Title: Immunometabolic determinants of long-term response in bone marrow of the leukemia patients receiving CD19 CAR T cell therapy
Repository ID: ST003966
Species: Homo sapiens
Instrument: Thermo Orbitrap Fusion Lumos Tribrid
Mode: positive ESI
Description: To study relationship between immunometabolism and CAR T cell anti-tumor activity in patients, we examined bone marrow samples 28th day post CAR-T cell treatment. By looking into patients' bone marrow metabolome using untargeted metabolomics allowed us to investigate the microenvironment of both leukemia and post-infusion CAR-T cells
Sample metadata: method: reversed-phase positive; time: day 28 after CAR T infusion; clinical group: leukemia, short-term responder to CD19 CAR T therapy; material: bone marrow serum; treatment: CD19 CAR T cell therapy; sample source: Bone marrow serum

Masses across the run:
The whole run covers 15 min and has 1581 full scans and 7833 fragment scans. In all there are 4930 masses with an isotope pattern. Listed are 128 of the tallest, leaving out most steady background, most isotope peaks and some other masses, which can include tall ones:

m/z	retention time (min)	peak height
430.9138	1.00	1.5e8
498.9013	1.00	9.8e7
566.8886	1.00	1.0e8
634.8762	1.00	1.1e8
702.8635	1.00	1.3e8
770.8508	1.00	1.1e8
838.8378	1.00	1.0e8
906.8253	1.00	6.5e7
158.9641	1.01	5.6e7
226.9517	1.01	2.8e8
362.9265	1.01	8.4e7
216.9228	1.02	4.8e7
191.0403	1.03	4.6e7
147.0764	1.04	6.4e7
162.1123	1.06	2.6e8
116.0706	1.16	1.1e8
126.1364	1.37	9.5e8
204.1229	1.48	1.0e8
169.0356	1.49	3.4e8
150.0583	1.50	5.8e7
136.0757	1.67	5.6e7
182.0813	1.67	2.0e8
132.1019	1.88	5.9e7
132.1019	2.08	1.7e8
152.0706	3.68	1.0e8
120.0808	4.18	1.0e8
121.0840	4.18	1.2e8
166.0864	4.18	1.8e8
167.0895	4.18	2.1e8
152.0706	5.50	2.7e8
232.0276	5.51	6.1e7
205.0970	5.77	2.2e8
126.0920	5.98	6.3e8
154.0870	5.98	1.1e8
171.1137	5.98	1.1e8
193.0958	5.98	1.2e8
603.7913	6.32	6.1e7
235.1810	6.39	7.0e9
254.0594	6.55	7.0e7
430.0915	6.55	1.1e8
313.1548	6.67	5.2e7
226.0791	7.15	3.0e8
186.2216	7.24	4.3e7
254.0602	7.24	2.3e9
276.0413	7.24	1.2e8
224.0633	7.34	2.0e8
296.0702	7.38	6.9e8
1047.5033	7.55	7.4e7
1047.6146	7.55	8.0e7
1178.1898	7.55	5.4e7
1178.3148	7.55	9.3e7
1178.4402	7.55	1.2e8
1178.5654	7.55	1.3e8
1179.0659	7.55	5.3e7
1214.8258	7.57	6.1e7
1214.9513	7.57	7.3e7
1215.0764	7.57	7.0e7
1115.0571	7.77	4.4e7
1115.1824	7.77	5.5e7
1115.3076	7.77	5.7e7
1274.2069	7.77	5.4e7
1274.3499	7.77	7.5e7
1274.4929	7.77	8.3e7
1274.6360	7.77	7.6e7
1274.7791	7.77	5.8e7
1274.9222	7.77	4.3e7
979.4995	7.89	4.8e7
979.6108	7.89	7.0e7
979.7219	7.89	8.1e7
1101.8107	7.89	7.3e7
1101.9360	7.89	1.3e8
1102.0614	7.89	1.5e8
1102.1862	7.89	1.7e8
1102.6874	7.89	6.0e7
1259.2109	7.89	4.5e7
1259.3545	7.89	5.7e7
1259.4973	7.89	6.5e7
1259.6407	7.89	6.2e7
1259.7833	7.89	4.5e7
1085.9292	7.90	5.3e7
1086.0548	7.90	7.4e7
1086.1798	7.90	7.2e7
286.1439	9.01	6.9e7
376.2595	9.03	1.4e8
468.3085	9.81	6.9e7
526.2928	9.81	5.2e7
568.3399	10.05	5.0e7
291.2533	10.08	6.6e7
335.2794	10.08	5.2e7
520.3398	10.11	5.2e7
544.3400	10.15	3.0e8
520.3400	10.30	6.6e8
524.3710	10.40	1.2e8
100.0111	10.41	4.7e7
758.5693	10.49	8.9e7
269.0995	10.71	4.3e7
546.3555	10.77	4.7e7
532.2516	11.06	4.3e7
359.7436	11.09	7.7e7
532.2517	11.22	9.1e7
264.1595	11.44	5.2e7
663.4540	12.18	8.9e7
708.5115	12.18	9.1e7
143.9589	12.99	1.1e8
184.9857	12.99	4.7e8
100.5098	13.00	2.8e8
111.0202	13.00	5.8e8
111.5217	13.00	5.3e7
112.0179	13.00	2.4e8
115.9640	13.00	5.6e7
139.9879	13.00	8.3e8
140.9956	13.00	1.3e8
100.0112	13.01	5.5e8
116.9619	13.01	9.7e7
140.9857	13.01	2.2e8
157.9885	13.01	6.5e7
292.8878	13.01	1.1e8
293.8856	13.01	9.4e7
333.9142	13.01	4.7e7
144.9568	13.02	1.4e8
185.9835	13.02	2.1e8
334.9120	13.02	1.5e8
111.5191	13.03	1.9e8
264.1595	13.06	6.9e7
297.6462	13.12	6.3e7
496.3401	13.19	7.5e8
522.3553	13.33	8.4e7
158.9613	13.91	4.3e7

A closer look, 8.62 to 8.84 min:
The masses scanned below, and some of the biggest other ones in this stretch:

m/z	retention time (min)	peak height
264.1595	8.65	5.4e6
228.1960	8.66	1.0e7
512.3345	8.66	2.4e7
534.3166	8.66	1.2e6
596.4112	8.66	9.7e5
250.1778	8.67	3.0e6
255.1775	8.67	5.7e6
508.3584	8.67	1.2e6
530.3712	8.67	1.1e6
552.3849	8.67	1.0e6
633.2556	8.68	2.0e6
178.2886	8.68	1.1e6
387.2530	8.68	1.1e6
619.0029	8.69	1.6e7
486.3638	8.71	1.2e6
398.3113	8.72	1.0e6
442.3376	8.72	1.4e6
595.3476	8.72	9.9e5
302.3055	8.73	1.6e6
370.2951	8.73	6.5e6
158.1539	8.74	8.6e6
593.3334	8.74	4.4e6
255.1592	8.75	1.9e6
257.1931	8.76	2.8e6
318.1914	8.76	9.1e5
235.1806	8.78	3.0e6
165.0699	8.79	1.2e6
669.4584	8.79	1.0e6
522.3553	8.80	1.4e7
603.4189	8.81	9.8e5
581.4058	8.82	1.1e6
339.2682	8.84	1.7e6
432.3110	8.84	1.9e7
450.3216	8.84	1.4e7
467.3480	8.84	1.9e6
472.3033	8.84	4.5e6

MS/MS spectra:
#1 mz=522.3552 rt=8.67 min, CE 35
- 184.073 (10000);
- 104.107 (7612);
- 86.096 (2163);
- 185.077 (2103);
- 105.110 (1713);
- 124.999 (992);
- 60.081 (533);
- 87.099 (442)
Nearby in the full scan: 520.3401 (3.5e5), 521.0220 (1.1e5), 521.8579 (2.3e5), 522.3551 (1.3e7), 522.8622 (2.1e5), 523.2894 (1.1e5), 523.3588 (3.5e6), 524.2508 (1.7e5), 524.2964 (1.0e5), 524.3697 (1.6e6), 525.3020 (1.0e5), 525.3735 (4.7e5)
Fragments are those of a lysophosphatidylcholine. Mass fits LPC 18:1, C26H52NO7P, as [M+H]+.
Assigned peaks: 60.081 = C3H10N+ | 86.096 = C5H12N+ | 104.107 = C5H14NO+ | 124.999 = C2H6O4P+ | 184.073 = C5H15NO4P+

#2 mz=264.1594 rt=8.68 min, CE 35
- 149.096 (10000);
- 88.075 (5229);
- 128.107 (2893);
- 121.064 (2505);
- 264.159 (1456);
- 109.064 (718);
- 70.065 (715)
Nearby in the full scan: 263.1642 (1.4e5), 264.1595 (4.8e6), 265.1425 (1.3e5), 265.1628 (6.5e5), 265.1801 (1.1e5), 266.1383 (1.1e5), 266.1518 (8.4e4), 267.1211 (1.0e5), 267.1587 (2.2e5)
Composition C15H22NO3+; not identified further. Likely class: Organooxygen compounds.
Assigned peaks: 70.065 = C4H8N+ | 88.075 = C4H10NO+ | 109.064 = C7H9O+ | 121.064 = C8H9O+ | 128.107 = C7H14NO+ | 149.096 = C10H13O+ | 264.159 = precursor

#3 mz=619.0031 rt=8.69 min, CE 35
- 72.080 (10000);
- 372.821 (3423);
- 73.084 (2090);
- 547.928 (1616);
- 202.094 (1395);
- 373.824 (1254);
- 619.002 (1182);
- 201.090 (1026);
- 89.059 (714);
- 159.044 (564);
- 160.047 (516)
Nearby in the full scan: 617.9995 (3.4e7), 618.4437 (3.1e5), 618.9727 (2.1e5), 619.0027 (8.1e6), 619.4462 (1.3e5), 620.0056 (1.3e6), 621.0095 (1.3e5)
By mass alone: 89.059 C4H9O2+, 72.080 C4H10N+.

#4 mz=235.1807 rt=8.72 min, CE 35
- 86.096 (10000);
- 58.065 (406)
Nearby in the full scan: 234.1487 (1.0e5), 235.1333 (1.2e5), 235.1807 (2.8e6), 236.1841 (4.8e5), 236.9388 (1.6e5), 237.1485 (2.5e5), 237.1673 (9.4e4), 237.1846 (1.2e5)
Likely formula C14H22N2O ([M+H]+, ion C14H23N2O+).
Assigned peaks: 58.065 = C3H8N+ | 86.096 = C5H12N+

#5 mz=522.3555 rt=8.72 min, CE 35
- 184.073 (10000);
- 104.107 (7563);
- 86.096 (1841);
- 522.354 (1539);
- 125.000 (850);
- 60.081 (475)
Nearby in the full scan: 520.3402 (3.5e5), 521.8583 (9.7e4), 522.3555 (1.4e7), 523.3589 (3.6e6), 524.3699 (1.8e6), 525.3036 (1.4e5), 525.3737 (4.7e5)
Fragments are those of a lysophosphatidylcholine. Mass fits LPC 18:1, C26H52NO7P, as [M+H]+.
Assigned peaks: 60.081 = C3H10N+ | 86.096 = C5H12N+ | 104.107 = C5H14NO+ | 125.000 = C2H6O4P+ | 184.073 = C5H15NO4P+ | 522.354 = precursor

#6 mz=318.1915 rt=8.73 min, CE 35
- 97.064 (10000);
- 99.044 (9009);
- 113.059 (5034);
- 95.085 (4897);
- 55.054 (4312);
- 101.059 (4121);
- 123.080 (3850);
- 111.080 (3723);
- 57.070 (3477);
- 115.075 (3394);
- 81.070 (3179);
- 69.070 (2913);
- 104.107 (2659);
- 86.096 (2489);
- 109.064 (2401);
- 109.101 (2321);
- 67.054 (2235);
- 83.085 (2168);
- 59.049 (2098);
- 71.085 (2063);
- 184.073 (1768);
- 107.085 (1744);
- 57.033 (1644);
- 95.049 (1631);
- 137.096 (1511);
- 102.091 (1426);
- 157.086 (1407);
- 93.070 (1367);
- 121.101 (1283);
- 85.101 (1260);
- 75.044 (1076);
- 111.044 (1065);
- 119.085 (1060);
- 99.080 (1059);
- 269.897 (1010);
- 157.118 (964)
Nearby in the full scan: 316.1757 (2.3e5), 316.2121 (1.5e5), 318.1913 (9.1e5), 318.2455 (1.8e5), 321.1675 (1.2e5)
Composition C15H28NO6+; not identified further.
Assigned peaks: 55.054 = C4H7+ | 57.033 = C3H5O+ | 57.070 = C4H9+ | 59.049 = C3H7O+ | 67.054 = C5H7+ | 69.070 = C5H9+ | 71.085 = C5H11+ | 75.044 = C3H7O2+ | 81.070 = C6H9+ | 83.085 = C6H11+ | 85.101 = C6H13+ | 93.070 = C7H9+ | 95.049 = C6H7O+ | 95.085 = C7H11+ | 97.064 = C6H9O+ | 99.044 = C5H7O2+ | 99.080 = C6H11O+ | 101.059 = C5H9O2+ | 107.085 = C8H11+ | 109.064 = C7H9O+ | 109.101 = C8H13+ | 111.044 = C6H7O2+ | 111.080 = C7H11O+ | 113.059 = C6H9O2+ | 115.075 = C6H11O2+ | 119.085 = C9H11+ | 121.101 = C9H13+ | 123.080 = C8H11O+ | 137.096 = C9H13O+ | 157.086 = C8H13O3+

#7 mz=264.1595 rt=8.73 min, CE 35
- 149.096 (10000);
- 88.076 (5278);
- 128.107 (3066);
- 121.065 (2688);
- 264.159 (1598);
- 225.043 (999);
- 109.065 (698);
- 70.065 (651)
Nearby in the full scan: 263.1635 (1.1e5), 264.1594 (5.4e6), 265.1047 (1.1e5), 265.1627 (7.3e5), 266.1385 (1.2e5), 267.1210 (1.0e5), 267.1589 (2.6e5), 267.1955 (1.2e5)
Composition C15H22NO3+; not identified further. Likely class: Organooxygen compounds.
Assigned peaks: 70.065 = C4H8N+ | 88.076 = C4H10NO+ | 109.065 = C7H9O+ | 121.065 = C8H9O+ | 128.107 = C7H14NO+ | 149.096 = C10H13O+ | 264.159 = precursor

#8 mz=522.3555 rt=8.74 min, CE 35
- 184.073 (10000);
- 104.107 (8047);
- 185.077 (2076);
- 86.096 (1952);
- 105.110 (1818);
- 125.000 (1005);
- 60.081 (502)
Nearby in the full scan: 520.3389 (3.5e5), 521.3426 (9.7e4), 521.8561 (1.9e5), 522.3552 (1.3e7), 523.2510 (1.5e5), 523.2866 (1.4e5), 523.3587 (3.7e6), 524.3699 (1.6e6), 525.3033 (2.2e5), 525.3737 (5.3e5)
Fragments are those of a lysophosphatidylcholine. Mass fits LPC 18:1, C26H52NO7P, as [M+H]+. Double-bond position and branching are not determined.
Assigned peaks: 60.081 = C3H10N+ | 86.096 = C5H12N+ | 104.107 = C5H14NO+ | 125.000 = C2H6O4P+ | 184.073 = C5H15NO4P+

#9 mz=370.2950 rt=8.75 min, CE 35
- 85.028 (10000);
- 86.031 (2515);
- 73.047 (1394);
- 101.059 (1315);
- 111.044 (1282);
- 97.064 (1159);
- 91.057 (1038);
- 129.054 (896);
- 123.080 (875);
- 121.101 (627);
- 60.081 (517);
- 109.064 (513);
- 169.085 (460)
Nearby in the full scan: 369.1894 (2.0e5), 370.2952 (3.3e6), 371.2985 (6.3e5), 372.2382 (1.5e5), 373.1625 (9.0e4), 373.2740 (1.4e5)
Composition C21H40NO4+; not identified further.
Assigned peaks: 60.081 = C3H10N+ | 85.028 = C4H5O2+ | 97.064 = C6H9O+ | 101.059 = C5H9O2+ | 109.064 = C7H9O+ | 111.044 = C6H7O2+ | 121.101 = C9H13+ | 123.080 = C8H11O+ | 129.054 = C6H9O3+ | 169.085 = C9H13O3+

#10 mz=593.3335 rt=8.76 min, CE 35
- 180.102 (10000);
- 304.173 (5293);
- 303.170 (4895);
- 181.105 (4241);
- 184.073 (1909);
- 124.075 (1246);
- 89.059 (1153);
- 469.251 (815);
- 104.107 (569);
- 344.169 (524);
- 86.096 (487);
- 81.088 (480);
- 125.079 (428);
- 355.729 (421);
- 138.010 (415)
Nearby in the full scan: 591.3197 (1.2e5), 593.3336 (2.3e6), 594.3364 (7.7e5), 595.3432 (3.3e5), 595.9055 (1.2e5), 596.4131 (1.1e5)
Likely formula C33H44N4O6 ([M+H]+, ion C33H45N4O6+). Likely class: Tetrapyrroles and derivatives.
Assigned peaks: 86.096 = C5H12N+ | 104.107 = C5H14NO+ | 124.075 = C7H10NO+ | 180.102 = C10H14NO2+ | 303.170 = C17H23N2O3+
Possible structures for C33H44N4O6 [M+H]+ (probability): Urobilinogen, CCC1=C(C)C(Cc2[nH]c(Cc3[nH]c(CC4NC(=O)C(C)=C4CC)c(C)c3CCC(=O)O)c(CCC(=O)O)c2C)NC1=O, p=49% | CCC1=C(C)C(Cc2[nH]c(Cc3[nH]c(CC4NC(=O)C(CC)=C4C)c(C)c3CCC(=O)O)c(CCC(=O)O)c2C)NC1=O, p=4% | none of these, p=47%

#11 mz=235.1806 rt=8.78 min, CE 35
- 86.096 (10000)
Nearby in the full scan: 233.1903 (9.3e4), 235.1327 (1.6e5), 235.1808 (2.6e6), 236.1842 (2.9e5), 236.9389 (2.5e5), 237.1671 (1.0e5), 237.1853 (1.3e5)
Likely formula C14H22N2O ([M+H]+, ion C14H23N2O+).
Assigned peaks: 86.096 = C5H12N+

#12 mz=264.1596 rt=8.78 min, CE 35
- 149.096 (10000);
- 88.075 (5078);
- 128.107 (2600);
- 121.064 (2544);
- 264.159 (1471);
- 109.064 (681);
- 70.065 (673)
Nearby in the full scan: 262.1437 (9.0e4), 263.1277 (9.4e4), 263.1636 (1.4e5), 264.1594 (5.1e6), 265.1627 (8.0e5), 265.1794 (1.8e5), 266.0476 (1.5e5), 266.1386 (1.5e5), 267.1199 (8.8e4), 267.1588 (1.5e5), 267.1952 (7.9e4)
Composition C15H22NO3+; not identified further. Likely class: Organooxygen compounds.
Assigned peaks: 70.065 = C4H8N+ | 88.075 = C4H10NO+ | 109.064 = C7H9O+ | 121.064 = C8H9O+ | 128.107 = C7H14NO+ | 149.096 = C10H13O+ | 264.159 = precursor

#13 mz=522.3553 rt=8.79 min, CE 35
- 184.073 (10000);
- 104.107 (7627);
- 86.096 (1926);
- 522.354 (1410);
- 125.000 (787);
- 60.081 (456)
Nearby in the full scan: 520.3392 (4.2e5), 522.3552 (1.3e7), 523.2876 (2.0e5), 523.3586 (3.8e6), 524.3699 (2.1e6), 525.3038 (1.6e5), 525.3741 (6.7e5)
Fragments are those of a lysophosphatidylcholine. Mass fits LPC 18:1, C26H52NO7P, as [M+H]+.
Assigned peaks: 60.081 = C3H10N+ | 86.096 = C5H12N+ | 104.107 = C5H14NO+ | 125.000 = C2H6O4P+ | 184.073 = C5H15NO4P+ | 522.354 = precursor

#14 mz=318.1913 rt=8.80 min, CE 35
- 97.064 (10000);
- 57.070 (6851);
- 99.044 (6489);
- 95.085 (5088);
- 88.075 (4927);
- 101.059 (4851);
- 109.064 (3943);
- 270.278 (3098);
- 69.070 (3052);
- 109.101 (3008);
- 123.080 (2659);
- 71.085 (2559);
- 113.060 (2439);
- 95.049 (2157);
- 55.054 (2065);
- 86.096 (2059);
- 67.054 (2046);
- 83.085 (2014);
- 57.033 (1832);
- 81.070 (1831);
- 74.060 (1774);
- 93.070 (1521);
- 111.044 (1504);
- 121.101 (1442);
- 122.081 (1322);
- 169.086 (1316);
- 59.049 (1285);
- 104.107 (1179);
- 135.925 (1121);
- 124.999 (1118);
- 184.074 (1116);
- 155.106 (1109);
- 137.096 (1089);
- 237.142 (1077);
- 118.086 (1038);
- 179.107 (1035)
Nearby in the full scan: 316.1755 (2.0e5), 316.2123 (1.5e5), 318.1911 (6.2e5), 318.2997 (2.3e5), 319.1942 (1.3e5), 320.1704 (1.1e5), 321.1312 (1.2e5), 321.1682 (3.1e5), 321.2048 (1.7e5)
Best ion formula, uncertain: C15H28NO6+.
Assigned peaks: 55.054 = C4H7+ | 57.033 = C3H5O+ | 57.070 = C4H9+ | 59.049 = C3H7O+ | 67.054 = C5H7+ | 69.070 = C5H9+ | 71.085 = C5H11+ | 74.060 = C3H8NO+ | 81.070 = C6H9+ | 83.085 = C6H11+ | 86.096 = C5H12N+ | 88.075 = C4H10NO+ | 93.070 = C7H9+ | 95.049 = C6H7O+ | 95.085 = C7H11+ | 97.064 = C6H9O+ | 99.044 = C5H7O2+ | 101.059 = C5H9O2+ | 104.107 = C5H14NO+ | 109.064 = C7H9O+ | 109.101 = C8H13+ | 111.044 = C6H7O2+ | 113.060 = C6H9O2+ | 118.086 = C5H12NO2+ | 121.101 = C9H13+ | 122.081 = C4H12NO3+ | 123.080 = C8H11O+ | 137.096 = C9H13O+ | 155.106 = C9H15O2+ | 169.086 = C9H13O3+

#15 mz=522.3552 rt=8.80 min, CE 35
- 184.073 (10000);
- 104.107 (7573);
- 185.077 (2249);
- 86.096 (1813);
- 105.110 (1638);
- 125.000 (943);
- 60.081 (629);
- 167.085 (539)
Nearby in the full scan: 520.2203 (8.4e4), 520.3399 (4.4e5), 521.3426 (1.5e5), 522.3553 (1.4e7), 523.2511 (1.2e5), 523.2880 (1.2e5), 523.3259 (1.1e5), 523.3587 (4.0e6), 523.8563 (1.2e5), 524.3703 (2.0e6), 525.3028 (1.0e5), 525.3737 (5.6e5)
LPC 18:1, C26H52NO7P, [M+H]+; lysophosphatidylcholine by its class-specific fragments.
Assigned peaks: 60.081 = C3H10N+ | 86.096 = C5H12N+ | 104.107 = C5H14NO+ | 125.000 = C2H6O4P+ | 167.085 = C13H11+ | 184.073 = C5H15NO4P+

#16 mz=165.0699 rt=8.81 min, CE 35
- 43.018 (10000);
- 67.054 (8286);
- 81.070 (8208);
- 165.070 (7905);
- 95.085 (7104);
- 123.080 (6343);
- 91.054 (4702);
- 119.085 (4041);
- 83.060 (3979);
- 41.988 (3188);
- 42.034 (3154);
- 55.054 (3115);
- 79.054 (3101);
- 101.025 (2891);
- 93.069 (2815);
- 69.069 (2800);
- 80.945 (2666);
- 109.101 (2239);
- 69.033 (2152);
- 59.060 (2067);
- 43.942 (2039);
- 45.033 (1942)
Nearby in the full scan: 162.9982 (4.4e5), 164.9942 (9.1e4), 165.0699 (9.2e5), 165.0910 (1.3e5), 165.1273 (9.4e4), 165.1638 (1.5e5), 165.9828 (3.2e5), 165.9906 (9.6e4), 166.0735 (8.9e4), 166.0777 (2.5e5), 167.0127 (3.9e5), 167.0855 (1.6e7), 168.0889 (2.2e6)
By mass alone: 69.069 C5H9+, 59.060 C2H7N2+, 55.054 C4H7+, 45.033 C2H5O+, 43.018 C2H3O+, 42.034 C2H4N+.

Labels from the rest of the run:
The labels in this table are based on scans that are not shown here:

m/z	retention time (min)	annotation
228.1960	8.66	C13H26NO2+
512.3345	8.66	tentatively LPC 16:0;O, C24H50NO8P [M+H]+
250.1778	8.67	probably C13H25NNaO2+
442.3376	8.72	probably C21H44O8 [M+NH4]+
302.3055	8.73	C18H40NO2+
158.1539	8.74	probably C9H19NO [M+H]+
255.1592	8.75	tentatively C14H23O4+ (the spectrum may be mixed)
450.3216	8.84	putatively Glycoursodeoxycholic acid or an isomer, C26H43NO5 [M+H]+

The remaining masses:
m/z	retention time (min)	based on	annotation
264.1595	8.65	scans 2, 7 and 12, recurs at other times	C15H22NO3+ (perhaps background, or a peak's tail)
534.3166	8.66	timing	probably [M+Na]+ of the molecule that gives 512.3345 (tentatively LPC 16:0;O)
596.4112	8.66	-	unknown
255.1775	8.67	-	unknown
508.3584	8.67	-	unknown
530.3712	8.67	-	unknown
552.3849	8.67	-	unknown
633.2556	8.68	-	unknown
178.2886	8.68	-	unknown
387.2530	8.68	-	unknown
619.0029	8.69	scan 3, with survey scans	probably an isotope peak of 617.9997
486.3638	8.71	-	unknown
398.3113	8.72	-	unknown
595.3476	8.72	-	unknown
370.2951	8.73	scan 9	C21H40NO4+
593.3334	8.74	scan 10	probably C33H44N4O6 [M+H]+
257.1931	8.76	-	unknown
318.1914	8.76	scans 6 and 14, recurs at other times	C15H28NO6+ (perhaps background, or a peak's tail)
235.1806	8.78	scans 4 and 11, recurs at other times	probably C14H22N2O [M+H]+ (perhaps background, or a peak's tail)
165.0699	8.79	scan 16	unknown
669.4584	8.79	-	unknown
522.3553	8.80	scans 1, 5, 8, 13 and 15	LPC 18:1, C26H52NO7P [M+H]+
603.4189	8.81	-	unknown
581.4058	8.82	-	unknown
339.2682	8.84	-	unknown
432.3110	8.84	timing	probably [M+H-H2O]+ of the molecule that gives 450.3216 (putatively Glycoursodeoxycholic acid or an isomer)
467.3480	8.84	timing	probably [M+NH4]+ of the molecule that gives 450.3216 (putatively Glycoursodeoxycholic acid or an isomer)
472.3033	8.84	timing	probably [M+Na]+ of the molecule that gives 450.3216 (putatively Glycoursodeoxycholic acid or an isomer)

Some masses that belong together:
- At 8.66 min, 2 masses probably come from one molecule, tentatively LPC 16:0;O (C24H50NO8P): 512.3345 [M+H]+ and 534.3166 [M+Na]+.
- At 8.84 min, 4 masses probably come from one molecule, putatively Glycoursodeoxycholic acid or an isomer (C26H43NO5): 450.3216 [M+H]+, 472.3033 [M+Na]+, 467.3480 [M+NH4]+ and 432.3110 [M+H-H2O]+.